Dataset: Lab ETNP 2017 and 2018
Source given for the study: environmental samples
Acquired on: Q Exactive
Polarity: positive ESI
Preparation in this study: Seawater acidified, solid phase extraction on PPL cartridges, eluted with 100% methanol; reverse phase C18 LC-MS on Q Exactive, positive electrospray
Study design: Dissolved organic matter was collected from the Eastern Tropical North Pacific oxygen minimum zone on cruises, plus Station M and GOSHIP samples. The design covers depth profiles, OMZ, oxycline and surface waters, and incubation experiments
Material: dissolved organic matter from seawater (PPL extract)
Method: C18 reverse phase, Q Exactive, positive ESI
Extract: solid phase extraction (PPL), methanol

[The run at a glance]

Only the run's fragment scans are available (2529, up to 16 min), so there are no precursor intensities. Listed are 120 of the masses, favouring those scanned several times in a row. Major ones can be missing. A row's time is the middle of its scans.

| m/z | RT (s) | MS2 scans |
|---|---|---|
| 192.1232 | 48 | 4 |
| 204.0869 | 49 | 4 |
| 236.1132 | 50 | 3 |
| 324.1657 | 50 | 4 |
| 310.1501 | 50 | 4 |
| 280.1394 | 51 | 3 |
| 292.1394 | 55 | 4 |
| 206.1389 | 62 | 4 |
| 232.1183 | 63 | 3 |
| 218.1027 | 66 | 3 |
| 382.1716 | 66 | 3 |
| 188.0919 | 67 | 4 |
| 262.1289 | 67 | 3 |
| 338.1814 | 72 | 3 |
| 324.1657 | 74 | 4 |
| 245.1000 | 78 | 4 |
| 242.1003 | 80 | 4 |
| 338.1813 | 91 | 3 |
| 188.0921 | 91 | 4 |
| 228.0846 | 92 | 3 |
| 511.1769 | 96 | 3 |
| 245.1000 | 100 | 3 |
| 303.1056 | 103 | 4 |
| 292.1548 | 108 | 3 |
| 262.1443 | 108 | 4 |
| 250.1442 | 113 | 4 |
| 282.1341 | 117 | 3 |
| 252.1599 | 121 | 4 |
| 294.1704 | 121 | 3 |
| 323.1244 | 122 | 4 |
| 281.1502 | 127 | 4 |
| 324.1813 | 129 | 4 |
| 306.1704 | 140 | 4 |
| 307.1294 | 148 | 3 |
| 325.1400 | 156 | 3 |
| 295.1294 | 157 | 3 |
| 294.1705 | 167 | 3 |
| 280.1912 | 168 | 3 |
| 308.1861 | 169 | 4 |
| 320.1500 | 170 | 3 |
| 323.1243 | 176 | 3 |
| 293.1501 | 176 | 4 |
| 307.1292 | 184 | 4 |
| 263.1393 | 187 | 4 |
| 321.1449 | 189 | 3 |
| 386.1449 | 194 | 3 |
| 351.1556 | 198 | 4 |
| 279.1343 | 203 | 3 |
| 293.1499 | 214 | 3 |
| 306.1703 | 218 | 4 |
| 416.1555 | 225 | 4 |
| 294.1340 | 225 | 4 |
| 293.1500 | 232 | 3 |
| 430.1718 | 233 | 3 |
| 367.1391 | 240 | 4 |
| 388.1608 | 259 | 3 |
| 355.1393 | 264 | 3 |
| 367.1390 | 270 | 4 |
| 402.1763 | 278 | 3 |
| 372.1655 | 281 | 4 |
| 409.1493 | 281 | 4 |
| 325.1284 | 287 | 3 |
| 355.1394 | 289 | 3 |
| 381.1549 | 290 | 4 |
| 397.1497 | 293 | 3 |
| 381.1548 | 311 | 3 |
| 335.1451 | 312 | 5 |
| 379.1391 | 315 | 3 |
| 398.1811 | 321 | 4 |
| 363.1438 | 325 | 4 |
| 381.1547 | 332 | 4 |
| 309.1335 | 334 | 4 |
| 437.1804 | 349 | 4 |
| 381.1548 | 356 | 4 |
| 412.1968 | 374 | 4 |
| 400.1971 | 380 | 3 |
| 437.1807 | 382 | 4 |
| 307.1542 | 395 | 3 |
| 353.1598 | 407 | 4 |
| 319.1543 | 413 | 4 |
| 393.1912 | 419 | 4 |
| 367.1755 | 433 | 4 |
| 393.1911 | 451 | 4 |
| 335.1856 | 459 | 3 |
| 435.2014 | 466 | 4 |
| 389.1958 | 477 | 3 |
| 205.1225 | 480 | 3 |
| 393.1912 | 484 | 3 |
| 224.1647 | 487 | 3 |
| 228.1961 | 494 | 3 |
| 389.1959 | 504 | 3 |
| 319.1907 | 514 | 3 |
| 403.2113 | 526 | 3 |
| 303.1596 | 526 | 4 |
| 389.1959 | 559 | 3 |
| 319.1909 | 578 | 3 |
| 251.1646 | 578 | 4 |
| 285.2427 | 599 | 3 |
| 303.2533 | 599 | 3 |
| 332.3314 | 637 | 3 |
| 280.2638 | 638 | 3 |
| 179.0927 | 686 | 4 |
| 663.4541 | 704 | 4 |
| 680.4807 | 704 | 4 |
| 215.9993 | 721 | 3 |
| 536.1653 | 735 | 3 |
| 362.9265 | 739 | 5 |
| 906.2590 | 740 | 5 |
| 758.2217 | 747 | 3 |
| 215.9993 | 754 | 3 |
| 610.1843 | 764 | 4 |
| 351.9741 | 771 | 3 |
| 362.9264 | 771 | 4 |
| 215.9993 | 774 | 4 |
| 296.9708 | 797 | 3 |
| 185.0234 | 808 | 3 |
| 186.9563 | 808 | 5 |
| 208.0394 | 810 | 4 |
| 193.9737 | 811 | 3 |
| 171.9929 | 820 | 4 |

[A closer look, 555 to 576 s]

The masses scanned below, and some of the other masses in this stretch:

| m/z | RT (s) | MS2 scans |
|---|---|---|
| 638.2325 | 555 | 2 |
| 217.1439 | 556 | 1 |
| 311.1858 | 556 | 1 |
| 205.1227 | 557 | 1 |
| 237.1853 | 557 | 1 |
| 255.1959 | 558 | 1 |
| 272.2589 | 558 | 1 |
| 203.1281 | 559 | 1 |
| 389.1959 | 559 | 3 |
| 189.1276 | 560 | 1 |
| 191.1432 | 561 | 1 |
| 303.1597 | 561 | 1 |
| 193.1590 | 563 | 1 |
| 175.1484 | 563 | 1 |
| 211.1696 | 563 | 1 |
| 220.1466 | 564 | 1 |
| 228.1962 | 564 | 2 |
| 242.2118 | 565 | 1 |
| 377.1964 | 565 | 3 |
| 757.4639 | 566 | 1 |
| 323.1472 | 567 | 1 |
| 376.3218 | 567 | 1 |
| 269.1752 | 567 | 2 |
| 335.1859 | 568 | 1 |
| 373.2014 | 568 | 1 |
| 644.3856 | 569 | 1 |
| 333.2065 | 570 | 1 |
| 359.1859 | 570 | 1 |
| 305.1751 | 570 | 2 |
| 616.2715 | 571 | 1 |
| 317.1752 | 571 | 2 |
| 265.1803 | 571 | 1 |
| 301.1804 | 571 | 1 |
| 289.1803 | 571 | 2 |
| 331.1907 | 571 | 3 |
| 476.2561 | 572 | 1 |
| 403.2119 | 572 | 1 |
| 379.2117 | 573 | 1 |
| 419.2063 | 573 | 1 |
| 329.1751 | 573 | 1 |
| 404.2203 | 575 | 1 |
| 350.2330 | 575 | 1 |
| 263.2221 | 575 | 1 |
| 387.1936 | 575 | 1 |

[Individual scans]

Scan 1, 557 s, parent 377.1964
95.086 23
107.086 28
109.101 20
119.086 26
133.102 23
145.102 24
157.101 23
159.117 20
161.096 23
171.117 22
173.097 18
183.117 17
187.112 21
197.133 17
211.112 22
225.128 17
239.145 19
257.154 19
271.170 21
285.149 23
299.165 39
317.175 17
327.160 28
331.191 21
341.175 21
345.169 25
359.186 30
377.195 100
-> Likely formula C21H28O6 ([M+H]+, ion C21H29O6+). (p = 0.88). Class: Prenol lipids.
Peaks:
m/z 95.086 C7H11+
m/z 107.086 C8H11+
m/z 109.101 C8H13+
m/z 119.086 C9H11+
m/z 133.102 C10H13+
m/z 145.102 C11H13+
m/z 157.101 C12H13+
m/z 159.117 C12H15+
m/z 161.096 C11H13O+
m/z 171.117 C13H15+
m/z 173.097 C12H13O+
m/z 183.117 C14H15+
m/z 187.112 C13H15O+
m/z 197.133 C15H17+
m/z 211.112 C15H15O+
m/z 225.128 C16H17O+
m/z 257.154 C17H21O2+
m/z 271.170 C18H23O2+
m/z 285.149 C18H21O3+ (C3H8O3 lost)
m/z 299.165 C19H23O3+ (C2H6O3 lost)
m/z 317.175 C19H25O4+ (C2H4O2 lost)
m/z 327.160 C20H23O4+
m/z 331.191 C20H27O4+ (CH2O2 lost)
m/z 341.175 C21H25O4+ (2 H2O lost)
m/z 345.169 C20H25O5+ (CH4O lost)
m/z 359.186 C21H27O5+ (H2O lost)
m/z 377.195 precursor

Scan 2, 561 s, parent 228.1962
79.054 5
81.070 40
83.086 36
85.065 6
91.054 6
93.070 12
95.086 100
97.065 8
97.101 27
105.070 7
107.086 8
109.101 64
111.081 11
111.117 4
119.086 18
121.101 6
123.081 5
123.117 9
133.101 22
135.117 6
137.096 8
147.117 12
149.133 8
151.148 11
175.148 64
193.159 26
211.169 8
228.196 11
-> The ion is C13H26NO2+. (p = 1.00). Class: Fatty Acyls.
Peaks:
m/z 79.054 C6H7+
m/z 81.070 C6H9+
m/z 83.086 C6H11+
m/z 85.065 C5H9O+
m/z 91.054 C7H7+
m/z 93.070 C7H9+
m/z 95.086 C7H11+
m/z 97.065 C6H9O+
m/z 97.101 C7H13+
m/z 105.070 C8H9+
m/z 107.086 C8H11+
m/z 109.101 C8H13+
m/z 111.081 C7H11O+
m/z 111.117 C8H15+
m/z 119.086 C9H11+
m/z 121.101 C9H13+
m/z 123.081 C8H11O+
m/z 123.117 C9H15+
m/z 133.101 C10H13+
m/z 135.117 C10H15+
m/z 147.117 C11H15+
m/z 149.133 C11H17+
m/z 151.148 C11H19+ (C2H7NO2 lost)
m/z 175.148 C13H19+ (2 H2O + NH3 lost)
m/z 193.159 C13H21O+ (H2O + NH3 lost)
m/z 211.169 C13H23O2+ (NH3 lost)
m/z 228.196 precursor

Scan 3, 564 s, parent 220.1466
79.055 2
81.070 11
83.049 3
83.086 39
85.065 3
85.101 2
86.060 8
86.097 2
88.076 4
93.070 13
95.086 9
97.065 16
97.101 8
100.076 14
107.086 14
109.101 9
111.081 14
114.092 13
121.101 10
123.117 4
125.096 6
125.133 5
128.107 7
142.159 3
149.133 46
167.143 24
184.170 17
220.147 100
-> Best ion formula, uncertain: C11H23ClNO+. (p = 0.78).
Peaks:
m/z 79.055 C6H7+
m/z 81.070 C6H9+
m/z 83.049 C5H7O+
m/z 83.086 C6H11+
m/z 85.065 C5H9O+
m/z 86.060 C4H8NO+
m/z 86.097 C5H12N+
m/z 88.076 C4H10NO+
m/z 93.070 C7H9+
m/z 95.086 C7H11+
m/z 97.065 C6H9O+
m/z 97.101 C7H13+
m/z 100.076 C5H10NO+
m/z 107.086 C8H11+
m/z 109.101 C8H13+
m/z 111.081 C7H11O+
m/z 114.092 C6H12NO+
m/z 123.117 C9H15+
m/z 125.133 C9H17+ (C2H6ClNO lost)
m/z 128.107 C7H14NO+ (C4H9Cl lost)
m/z 142.159 C9H20N+ (C2H3ClO lost)
m/z 184.170 C11H22NO+ (HCl lost)
m/z 220.147 precursor

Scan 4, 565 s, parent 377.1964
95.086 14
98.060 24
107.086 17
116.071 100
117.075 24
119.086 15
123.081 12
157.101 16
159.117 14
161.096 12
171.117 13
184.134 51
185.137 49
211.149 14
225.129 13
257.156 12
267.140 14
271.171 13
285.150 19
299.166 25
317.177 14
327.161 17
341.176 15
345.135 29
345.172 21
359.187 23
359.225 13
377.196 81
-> Best ion formula, uncertain: C21H29O6+.

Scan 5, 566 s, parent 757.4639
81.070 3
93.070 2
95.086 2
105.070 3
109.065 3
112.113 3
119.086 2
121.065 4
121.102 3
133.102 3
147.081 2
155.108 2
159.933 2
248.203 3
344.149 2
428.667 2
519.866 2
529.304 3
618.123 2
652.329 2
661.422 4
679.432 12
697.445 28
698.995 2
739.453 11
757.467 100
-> Likely formula C42H64N2O10 ([M+H]+, ion C42H65N2O10+). (p = 0.72).
Peaks:
m/z 81.070 C6H9+
m/z 93.070 C7H9+
m/z 95.086 C7H11+
m/z 105.070 C8H9+
m/z 109.065 C7H9O+
m/z 112.113 C7H14N+
m/z 119.086 C9H11+
m/z 121.065 C8H9O+
m/z 121.102 C9H13+
m/z 133.102 C10H13+
m/z 147.081 C10H11O+
m/z 344.149 C19H22NO5+
m/z 661.422 C40H57N2O6+
m/z 679.432 C40H59N2O7+ (C2H6O3 lost)
m/z 697.445 C40H61N2O8+ (C2H4O2 lost)
m/z 739.453 C42H63N2O9+ (H2O lost)
m/z 757.467 precursor

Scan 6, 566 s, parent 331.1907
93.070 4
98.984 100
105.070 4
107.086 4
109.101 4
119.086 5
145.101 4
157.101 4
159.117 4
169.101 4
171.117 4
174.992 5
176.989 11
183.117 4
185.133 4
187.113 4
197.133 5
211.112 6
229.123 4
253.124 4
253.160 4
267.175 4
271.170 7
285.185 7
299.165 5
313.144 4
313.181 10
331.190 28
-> The ion is C20H27O4+. Much of the strong signal is not assigned to this ion.

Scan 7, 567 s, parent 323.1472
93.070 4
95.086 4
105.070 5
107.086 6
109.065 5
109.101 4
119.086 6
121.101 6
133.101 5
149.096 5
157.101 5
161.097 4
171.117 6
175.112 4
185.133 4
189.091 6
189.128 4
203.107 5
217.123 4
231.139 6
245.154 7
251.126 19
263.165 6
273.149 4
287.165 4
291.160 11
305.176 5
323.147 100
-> Best ion formula, uncertain: C15H24NaO6+. A better scan would help confirm this. (p = 0.84).
Peaks:
m/z 93.070 C7H9+
m/z 95.086 C7H11+
m/z 105.070 C8H9+
m/z 107.086 C8H11+
m/z 109.065 C7H9O+
m/z 109.101 C8H13+
m/z 119.086 C9H11+
m/z 121.101 C9H13+
m/z 133.101 C10H13+
m/z 149.096 C10H13O+
m/z 157.101 C12H13+
m/z 161.097 C11H13O+
m/z 171.117 C13H15+
m/z 175.112 C12H15O+
m/z 185.133 C14H17+
m/z 189.091 C12H13O2+
m/z 189.128 C13H17O+
m/z 203.107 C13H15O2+
m/z 217.123 C14H17O2+
m/z 231.139 C15H19O2+
m/z 251.126 C12H20NaO4+ (C3H4O2 lost)
m/z 323.147 precursor

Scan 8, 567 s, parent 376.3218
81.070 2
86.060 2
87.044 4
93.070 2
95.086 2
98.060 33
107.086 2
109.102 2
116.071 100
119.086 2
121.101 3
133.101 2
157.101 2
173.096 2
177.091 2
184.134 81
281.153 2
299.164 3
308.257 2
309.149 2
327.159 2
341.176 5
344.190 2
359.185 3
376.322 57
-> Likely formula C24H41NO2 ([M+H]+, ion C24H42NO2+). (p = 0.72).
Peaks:
m/z 98.060 C5H8NO+
m/z 116.071 C5H10NO2+
m/z 184.134 C10H18NO2+
m/z 376.322 precursor

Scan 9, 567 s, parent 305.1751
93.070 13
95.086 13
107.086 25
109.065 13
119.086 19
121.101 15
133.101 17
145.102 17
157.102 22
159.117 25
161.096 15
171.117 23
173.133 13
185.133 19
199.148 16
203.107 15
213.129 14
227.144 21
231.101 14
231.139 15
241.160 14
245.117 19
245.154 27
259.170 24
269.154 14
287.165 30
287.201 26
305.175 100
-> The ion is C18H25O4+. (p = 1.00).
Peaks:
m/z 93.070 C7H9+
m/z 95.086 C7H11+
m/z 107.086 C8H11+
m/z 109.065 C7H9O+
m/z 119.086 C9H11+
m/z 121.101 C9H13+
m/z 133.101 C10H13+
m/z 145.102 C11H13+
m/z 157.102 C12H13+
m/z 159.117 C12H15+
m/z 161.096 C11H13O+
m/z 171.117 C13H15+
m/z 173.133 C13H17+
m/z 185.133 C14H17+
m/z 199.148 C15H19+
m/z 203.107 C13H15O2+
m/z 213.129 C15H17O+ (C3H8O3 lost)
m/z 227.144 C16H19O+ (C2H6O3 lost)
m/z 231.139 C15H19O2+ (C3H6O2 lost)
m/z 241.160 C17H21O+ (CH2O2 + H2O lost)
m/z 245.117 C15H17O3+ (C3H8O lost)
m/z 245.154 C16H21O2+ (C2H4O2 lost)
m/z 259.170 C17H23O2+ (CH2O2 lost)
m/z 269.154 C18H21O2+ (2 H2O lost)
m/z 287.165 C18H23O3+ (H2O lost)
m/z 305.175 precursor

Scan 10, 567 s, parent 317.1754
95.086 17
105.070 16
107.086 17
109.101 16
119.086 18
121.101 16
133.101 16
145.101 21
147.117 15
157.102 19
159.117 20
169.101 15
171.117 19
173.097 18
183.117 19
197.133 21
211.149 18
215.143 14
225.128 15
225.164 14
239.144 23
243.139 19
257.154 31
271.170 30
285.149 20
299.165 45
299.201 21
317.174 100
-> The ion is C19H25O4+. (p = 1.00).
Peaks:
m/z 95.086 C7H11+
m/z 105.070 C8H9+
m/z 107.086 C8H11+
m/z 109.101 C8H13+
m/z 119.086 C9H11+
m/z 121.101 C9H13+
m/z 133.101 C10H13+
m/z 145.101 C11H13+
m/z 147.117 C11H15+
m/z 157.102 C12H13+
m/z 159.117 C12H15+
m/z 169.101 C13H13+
m/z 171.117 C13H15+
m/z 173.097 C12H13O+
m/z 183.117 C14H15+
m/z 197.133 C15H17+
m/z 211.149 C16H19+
m/z 215.143 C15H19O+
m/z 225.128 C16H17O+ (C3H8O3 lost)
m/z 225.164 C17H21+ (C2H4O4 lost)
m/z 239.144 C17H19O+ (C2H6O3 lost)
m/z 243.139 C16H19O2+ (C3H6O2 lost)
m/z 257.154 C17H21O2+ (C2H4O2 lost)
m/z 271.170 C18H23O2+ (CH2O2 lost)
m/z 285.149 C18H21O3+ (CH4O lost)
m/z 299.165 C19H23O3+ (H2O lost)
m/z 317.174 precursor

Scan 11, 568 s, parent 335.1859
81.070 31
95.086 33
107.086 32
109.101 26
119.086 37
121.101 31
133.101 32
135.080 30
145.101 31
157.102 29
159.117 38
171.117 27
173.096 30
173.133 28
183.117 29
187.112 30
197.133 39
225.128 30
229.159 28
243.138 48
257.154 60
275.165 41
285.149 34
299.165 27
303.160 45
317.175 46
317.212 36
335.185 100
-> The ion is C19H27O5+. (p = 1.00).
Peaks:
m/z 81.070 C6H9+
m/z 95.086 C7H11+
m/z 107.086 C8H11+
m/z 109.101 C8H13+
m/z 119.086 C9H11+
m/z 121.101 C9H13+
m/z 133.101 C10H13+
m/z 135.080 C9H11O+
m/z 145.101 C11H13+
m/z 157.102 C12H13+
m/z 159.117 C12H15+
m/z 171.117 C13H15+
m/z 173.096 C12H13O+
m/z 173.133 C13H17+
m/z 183.117 C14H15+
m/z 187.112 C13H15O+
m/z 197.133 C15H17+
m/z 225.128 C16H17O+
m/z 229.159 C16H21O+
m/z 243.138 C16H19O2+ (C3H8O3 lost)
m/z 257.154 C17H21O2+ (C2H6O3 lost)
m/z 275.165 C17H23O3+ (C2H4O2 lost)
m/z 285.149 C18H21O3+
m/z 299.165 C19H23O3+ (2 H2O lost)
m/z 303.160 C18H23O4+ (CH4O lost)
m/z 317.175 C19H25O4+ (H2O lost)
m/z 335.185 precursor

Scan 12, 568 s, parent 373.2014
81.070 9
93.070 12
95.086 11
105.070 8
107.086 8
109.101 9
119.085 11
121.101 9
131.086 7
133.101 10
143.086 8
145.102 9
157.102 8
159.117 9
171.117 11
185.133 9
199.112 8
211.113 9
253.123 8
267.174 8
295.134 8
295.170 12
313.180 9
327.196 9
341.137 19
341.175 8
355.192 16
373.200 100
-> The ion is C22H29O5+. (p = 1.00).
Candidates, with the chance of each:
Neoquassin, COC1=CC(C)C2CC3OC(O)CC4C(C)=C(OC)C(=O)C(C2(C)C1=O)C34C as [M+H-H2O]+, p=0.15
COCc1occ2c1CCC1(C)C3=CC4OC4(C(C)C)C(O)C34OC4CC21 as [M+H]+, p=0.08
COC1C23OC2CC2c4coc(CO)c4CCC2(C)C3=CC2OC21C(C)C as [M+H]+, p=0.07
COCc1occ2c1CCC1(C)C3=CC4OC4(C(C)C)C(O)C34CC(O4)C21 as [M+H]+, p=0.05
not listed, p=0.65
Peaks:
m/z 81.070 C6H9+
m/z 93.070 C7H9+
m/z 95.086 C7H11+
m/z 105.070 C8H9+
m/z 107.086 C8H11+
m/z 109.101 C8H13+
m/z 119.085 C9H11+
m/z 121.101 C9H13+
m/z 131.086 C10H11+
m/z 133.101 C10H13+
m/z 143.086 C11H11+
m/z 145.102 C11H13+
m/z 157.102 C12H13+
m/z 159.117 C12H15+
m/z 171.117 C13H15+
m/z 185.133 C14H17+
m/z 199.112 C14H15O+
m/z 211.113 C15H15O+
m/z 253.123 C17H17O2+
m/z 295.134 C19H19O3+
m/z 295.170 C20H23O2+ (C2H6O3 lost)
m/z 313.180 C20H25O3+ (C2H4O2 lost)
m/z 327.196 C21H27O3+ (CH2O2 lost)
m/z 341.175 C21H25O4+ (CH4O lost)
m/z 355.192 C22H27O4+ (H2O lost)
m/z 373.200 precursor

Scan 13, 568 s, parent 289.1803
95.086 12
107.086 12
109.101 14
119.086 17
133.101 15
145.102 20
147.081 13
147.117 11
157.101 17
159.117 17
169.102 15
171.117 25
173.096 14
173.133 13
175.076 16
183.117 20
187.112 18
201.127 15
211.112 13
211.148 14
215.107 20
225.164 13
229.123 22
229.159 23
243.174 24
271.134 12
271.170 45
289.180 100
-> The ion is C18H25O3+. (p = 1.00).
Peaks:
m/z 95.086 C7H11+
m/z 107.086 C8H11+
m/z 109.101 C8H13+
m/z 119.086 C9H11+
m/z 133.101 C10H13+
m/z 145.102 C11H13+
m/z 147.081 C10H11O+
m/z 147.117 C11H15+
m/z 157.101 C12H13+
m/z 159.117 C12H15+
m/z 169.102 C13H13+
m/z 171.117 C13H15+
m/z 173.096 C12H13O+
m/z 173.133 C13H17+
m/z 175.076 C11H11O2+
m/z 183.117 C14H15+
m/z 187.112 C13H15O+
m/z 201.127 C14H17O+ (C4H8O2 lost)
m/z 211.112 C15H15O+
m/z 211.148 C16H19+ (C2H6O3 lost)
m/z 215.107 C14H15O2+ (C4H10O lost)
m/z 225.164 C17H21+ (CH2O2 + H2O lost)
m/z 229.123 C15H17O2+ (C3H8O lost)
m/z 229.159 C16H21O+ (C2H4O2 lost)
m/z 243.174 C17H23O+ (CH2O2 lost)
m/z 271.170 C18H23O2+ (H2O lost)
m/z 289.180 precursor

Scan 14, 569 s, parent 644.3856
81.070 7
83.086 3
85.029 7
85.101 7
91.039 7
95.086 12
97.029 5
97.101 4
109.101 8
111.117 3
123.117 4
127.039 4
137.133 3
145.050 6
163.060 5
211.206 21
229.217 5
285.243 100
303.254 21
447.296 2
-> Best ion formula, uncertain: C29H58NO14+.
Peaks:
m/z 81.070 C6H9+
m/z 85.029 C4H5O2+
m/z 85.101 C6H13+
m/z 91.039 C3H7O3+
m/z 95.086 C7H11+
m/z 97.029 C5H5O2+
m/z 97.101 C7H13+
m/z 109.101 C8H13+
m/z 145.050 C6H9O4+
m/z 163.060 C6H11O5+
m/z 211.206 C14H27O+
m/z 229.217 C14H29O2+
m/z 285.243 C17H33O3+
m/z 303.254 C17H35O4+

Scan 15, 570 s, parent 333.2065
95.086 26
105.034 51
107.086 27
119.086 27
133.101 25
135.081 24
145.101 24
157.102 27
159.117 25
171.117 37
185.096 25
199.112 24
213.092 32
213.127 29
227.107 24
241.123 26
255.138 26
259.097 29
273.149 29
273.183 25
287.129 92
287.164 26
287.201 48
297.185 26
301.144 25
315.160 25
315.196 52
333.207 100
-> The ion is C20H29O4+. (p = 1.00).
Peaks:
m/z 95.086 C7H11+
m/z 105.034 C7H5O+
m/z 107.086 C8H11+
m/z 119.086 C9H11+
m/z 133.101 C10H13+
m/z 135.081 C9H11O+
m/z 145.101 C11H13+
m/z 157.102 C12H13+
m/z 159.117 C12H15+
m/z 171.117 C13H15+
m/z 185.096 C13H13O+
m/z 199.112 C14H15O+
m/z 213.127 C15H17O+
m/z 255.138 C17H19O2+
m/z 273.149 C17H21O3+ (C3H8O lost)
m/z 287.164 C18H23O3+ (C2H6O lost)
m/z 287.201 C19H27O2+ (CH2O2 lost)
m/z 297.185 C20H25O2+ (2 H2O lost)
m/z 315.196 C20H27O3+ (H2O lost)
m/z 333.207 precursor

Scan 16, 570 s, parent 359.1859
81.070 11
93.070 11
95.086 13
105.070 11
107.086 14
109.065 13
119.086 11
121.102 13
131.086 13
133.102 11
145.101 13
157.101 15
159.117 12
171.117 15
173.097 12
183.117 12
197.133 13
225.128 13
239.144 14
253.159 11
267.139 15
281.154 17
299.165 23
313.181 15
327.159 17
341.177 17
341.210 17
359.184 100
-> The ion is C21H27O5+. (p = 1.00).
Peaks:
m/z 81.070 C6H9+
m/z 93.070 C7H9+
m/z 95.086 C7H11+
m/z 105.070 C8H9+
m/z 107.086 C8H11+
m/z 109.065 C7H9O+
m/z 119.086 C9H11+
m/z 121.102 C9H13+
m/z 131.086 C10H11+
m/z 133.102 C10H13+
m/z 145.101 C11H13+
m/z 157.101 C12H13+
m/z 159.117 C12H15+
m/z 171.117 C13H15+
m/z 173.097 C12H13O+
m/z 183.117 C14H15+
m/z 197.133 C15H17+
m/z 225.128 C16H17O+
m/z 239.144 C17H19O+
m/z 253.159 C18H21O+
m/z 267.139 C18H19O2+ (C3H8O3 lost)
m/z 281.154 C19H21O2+ (C2H6O3 lost)
m/z 299.165 C19H23O3+ (C2H4O2 lost)
m/z 313.181 C20H25O3+ (CH2O2 lost)
m/z 327.159 C20H23O4+ (CH4O lost)
m/z 359.184 precursor

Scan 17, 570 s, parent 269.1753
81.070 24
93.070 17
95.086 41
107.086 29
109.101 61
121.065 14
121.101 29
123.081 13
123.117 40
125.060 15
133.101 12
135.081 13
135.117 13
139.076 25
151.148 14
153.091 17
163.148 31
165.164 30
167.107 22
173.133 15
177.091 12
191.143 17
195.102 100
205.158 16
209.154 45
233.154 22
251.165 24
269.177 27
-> The ion is C15H25O4+. (p = 1.00).
Peaks:
m/z 81.070 C6H9+
m/z 93.070 C7H9+
m/z 95.086 C7H11+
m/z 107.086 C8H11+
m/z 109.101 C8H13+
m/z 121.065 C8H9O+
m/z 121.101 C9H13+
m/z 123.081 C8H11O+
m/z 123.117 C9H15+
m/z 125.060 C7H9O2+
m/z 133.101 C10H13+
m/z 135.081 C9H11O+
m/z 135.117 C10H15+
m/z 139.076 C8H11O2+
m/z 151.148 C11H19+
m/z 153.091 C9H13O2+
m/z 163.148 C12H19+
m/z 165.164 C12H21+
m/z 167.107 C10H15O2+
m/z 173.133 C13H17+
m/z 191.143 C13H19O+ (C2H6O3 lost)
m/z 195.102 C11H15O3+ (C4H10O lost)
m/z 205.158 C14H21O+ (CH2O2 + H2O lost)
m/z 209.154 C13H21O2+ (C2H4O2 lost)
m/z 233.154 C15H21O2+ (2 H2O lost)
m/z 251.165 C15H23O3+ (H2O lost)
m/z 269.177 precursor

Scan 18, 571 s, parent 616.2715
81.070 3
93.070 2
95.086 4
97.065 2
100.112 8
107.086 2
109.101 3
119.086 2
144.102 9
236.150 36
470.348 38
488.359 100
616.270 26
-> By mass alone: 144.102 C7H14NO2+, 100.112 C6H14N+. Formula: undetermined. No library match.

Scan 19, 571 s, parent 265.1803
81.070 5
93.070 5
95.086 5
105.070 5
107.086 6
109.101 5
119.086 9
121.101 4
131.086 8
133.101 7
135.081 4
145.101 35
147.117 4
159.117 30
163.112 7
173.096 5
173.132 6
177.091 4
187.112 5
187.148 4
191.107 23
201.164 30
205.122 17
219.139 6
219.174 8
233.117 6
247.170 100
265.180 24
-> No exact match. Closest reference: parthenolide, C=C1C(=O)OC2C1CCC(C)=CCCC1(C)OC21 ([M+H]+ 249.1485), shifted by +16.0313 (+CH4). Formula C16H24O3, [M+H]+. The link is tentative.
Peaks:
m/z 81.070 C6H9+
m/z 93.070 C7H9+
m/z 95.086 C7H11+
m/z 105.070 C8H9+
m/z 107.086 C8H11+
m/z 109.101 C8H13+
m/z 119.086 C9H11+
m/z 121.101 C9H13+
m/z 131.086 C10H11+
m/z 133.101 C10H13+
m/z 145.101 C11H13+
m/z 147.117 C11H15+
m/z 159.117 C12H15+
m/z 163.112 C11H15O+
m/z 173.132 C13H17+ (C3H8O3 lost)
m/z 187.112 C13H15O+
m/z 187.148 C14H19+ (C2H6O3 lost)
m/z 191.107 C12H15O2+ (C4H10O lost)
m/z 201.164 C15H21+ (CH2O2 + H2O lost)
m/z 205.122 C13H17O2+ (C3H8O lost)
m/z 219.139 C14H19O2+ (C2H6O lost)
m/z 219.174 C15H23O+ (CH2O2 lost)
m/z 247.170 C16H23O2+ (H2O lost)
m/z 265.180 precursor

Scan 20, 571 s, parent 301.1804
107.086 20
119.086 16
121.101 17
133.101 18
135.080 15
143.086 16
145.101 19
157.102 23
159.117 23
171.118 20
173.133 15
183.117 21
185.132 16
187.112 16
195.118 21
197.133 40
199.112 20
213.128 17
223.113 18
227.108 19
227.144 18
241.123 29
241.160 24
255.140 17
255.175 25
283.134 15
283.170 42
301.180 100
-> The ion is C19H25O3+. (p = 0.97).
Peaks:
m/z 107.086 C8H11+
m/z 119.086 C9H11+
m/z 121.101 C9H13+
m/z 133.101 C10H13+
m/z 135.080 C9H11O+
m/z 143.086 C11H11+
m/z 145.101 C11H13+
m/z 157.102 C12H13+
m/z 159.117 C12H15+
m/z 171.118 C13H15+
m/z 173.133 C13H17+
m/z 183.117 C14H15+
m/z 185.132 C14H17+
m/z 187.112 C13H15O+
m/z 195.118 C15H15+
m/z 197.133 C15H17+
m/z 199.112 C14H15O+
m/z 213.128 C15H17O+ (C4H8O2 lost)
m/z 223.113 C16H15O+
m/z 227.144 C16H19O+ (C3H6O2 lost)
m/z 241.123 C16H17O2+ (C3H8O lost)
m/z 241.160 C17H21O+ (C2H4O2 lost)
m/z 255.175 C18H23O+ (CH2O2 lost)
m/z 283.170 C19H23O2+ (H2O lost)
m/z 301.180 precursor

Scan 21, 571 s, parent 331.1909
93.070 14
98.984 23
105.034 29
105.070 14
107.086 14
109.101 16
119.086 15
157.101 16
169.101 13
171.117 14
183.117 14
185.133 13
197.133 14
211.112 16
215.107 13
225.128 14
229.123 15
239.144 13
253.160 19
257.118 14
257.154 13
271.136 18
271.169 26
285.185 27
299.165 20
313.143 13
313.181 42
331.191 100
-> The ion is C20H27O4+. (p = 1.00).
Peaks:
m/z 93.070 C7H9+
m/z 105.034 C7H5O+
m/z 105.070 C8H9+
m/z 107.086 C8H11+
m/z 109.101 C8H13+
m/z 119.086 C9H11+
m/z 157.101 C12H13+
m/z 169.101 C13H13+
m/z 171.117 C13H15+
m/z 183.117 C14H15+
m/z 185.133 C14H17+
m/z 197.133 C15H17+
m/z 211.112 C15H15O+
m/z 215.107 C14H15O2+
m/z 225.128 C16H17O+
m/z 229.123 C15H17O2+
m/z 239.144 C17H19O+ (C3H8O3 lost)
m/z 257.118 C16H17O3+ (C4H10O lost)
m/z 257.154 C17H21O2+ (C3H6O2 lost)
m/z 271.169 C18H23O2+ (C2H4O2 lost)
m/z 285.185 C19H25O2+ (CH2O2 lost)
m/z 299.165 C19H23O3+ (CH4O lost)
m/z 313.181 C20H25O3+ (H2O lost)
m/z 331.191 precursor

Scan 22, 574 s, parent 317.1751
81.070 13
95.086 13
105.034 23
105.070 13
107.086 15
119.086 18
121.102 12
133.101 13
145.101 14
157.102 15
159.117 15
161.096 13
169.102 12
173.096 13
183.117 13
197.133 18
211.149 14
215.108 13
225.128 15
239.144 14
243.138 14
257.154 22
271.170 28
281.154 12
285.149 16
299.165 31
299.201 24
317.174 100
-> Likely formula C19H24O4 ([M+H]+, ion C19H25O4+). (p = 0.74).
Peaks:
m/z 81.070 C6H9+
m/z 95.086 C7H11+
m/z 105.034 C7H5O+
m/z 105.070 C8H9+
m/z 107.086 C8H11+
m/z 119.086 C9H11+
m/z 121.102 C9H13+
m/z 133.101 C10H13+
m/z 145.101 C11H13+
m/z 157.102 C12H13+
m/z 159.117 C12H15+
m/z 161.096 C11H13O+
m/z 169.102 C13H13+
m/z 173.096 C12H13O+
m/z 183.117 C14H15+
m/z 197.133 C15H17+
m/z 211.149 C16H19+
m/z 215.108 C14H15O2+
m/z 225.128 C16H17O+ (C3H8O3 lost)
m/z 239.144 C17H19O+ (C2H6O3 lost)
m/z 243.138 C16H19O2+ (C3H6O2 lost)
m/z 257.154 C17H21O2+ (C2H4O2 lost)
m/z 271.170 C18H23O2+ (CH2O2 lost)
m/z 281.154 C19H21O2+ (2 H2O lost)
m/z 285.149 C18H21O3+ (CH4O lost)
m/z 299.165 C19H23O3+ (H2O lost)
m/z 317.174 precursor

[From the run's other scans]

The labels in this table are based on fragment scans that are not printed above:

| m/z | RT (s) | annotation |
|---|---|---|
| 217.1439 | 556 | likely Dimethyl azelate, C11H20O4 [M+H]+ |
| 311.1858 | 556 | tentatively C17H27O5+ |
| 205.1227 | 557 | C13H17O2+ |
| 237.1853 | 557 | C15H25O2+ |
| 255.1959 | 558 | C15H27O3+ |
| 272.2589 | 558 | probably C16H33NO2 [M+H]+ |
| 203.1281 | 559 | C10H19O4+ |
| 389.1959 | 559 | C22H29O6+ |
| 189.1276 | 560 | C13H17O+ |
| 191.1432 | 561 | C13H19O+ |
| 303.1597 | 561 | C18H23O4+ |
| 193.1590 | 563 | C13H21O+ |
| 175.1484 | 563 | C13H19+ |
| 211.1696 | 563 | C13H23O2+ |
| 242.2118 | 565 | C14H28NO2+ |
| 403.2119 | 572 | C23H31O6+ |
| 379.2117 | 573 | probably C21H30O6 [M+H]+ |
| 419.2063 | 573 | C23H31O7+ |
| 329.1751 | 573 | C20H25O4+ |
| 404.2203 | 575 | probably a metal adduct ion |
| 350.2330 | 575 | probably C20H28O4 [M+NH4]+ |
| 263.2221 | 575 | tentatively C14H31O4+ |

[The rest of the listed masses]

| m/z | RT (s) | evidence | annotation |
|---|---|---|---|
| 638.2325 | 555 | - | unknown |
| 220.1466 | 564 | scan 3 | tentatively C11H23ClNO+ |
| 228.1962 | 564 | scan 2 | C13H26NO2+ |
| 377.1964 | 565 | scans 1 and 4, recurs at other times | probably C21H28O6 [M+H]+ (perhaps background, or a peak's tail) |
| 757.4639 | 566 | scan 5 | probably C42H64N2O10 [M+H]+ |
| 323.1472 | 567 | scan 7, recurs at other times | tentatively C15H24NaO6+ (perhaps background, or a peak's tail) |
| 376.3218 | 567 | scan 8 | probably C24H41NO2 [M+H]+ |
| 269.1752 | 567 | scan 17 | C15H25O4+ |
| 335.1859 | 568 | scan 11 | C19H27O5+ |
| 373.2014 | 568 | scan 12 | C22H29O5+ |
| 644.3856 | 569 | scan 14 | tentatively C29H58NO14+ |
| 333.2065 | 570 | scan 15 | C20H29O4+ |
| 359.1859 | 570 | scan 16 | C21H27O5+ |
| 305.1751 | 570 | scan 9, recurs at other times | C18H25O4+ (perhaps background, or a peak's tail) |
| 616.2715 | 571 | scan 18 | unknown |
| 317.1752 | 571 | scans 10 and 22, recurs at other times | probably C19H24O4 [M+H]+ (perhaps background, or a peak's tail) |
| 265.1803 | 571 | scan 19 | probably C16H24O3 [M+H]+ |
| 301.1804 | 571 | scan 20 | C19H25O3+ |
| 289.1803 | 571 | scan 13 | C18H25O3+ |
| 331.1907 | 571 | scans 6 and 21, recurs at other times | probably C20H27O4+ (the spectrum may be mixed) (perhaps background, or a peak's tail) |
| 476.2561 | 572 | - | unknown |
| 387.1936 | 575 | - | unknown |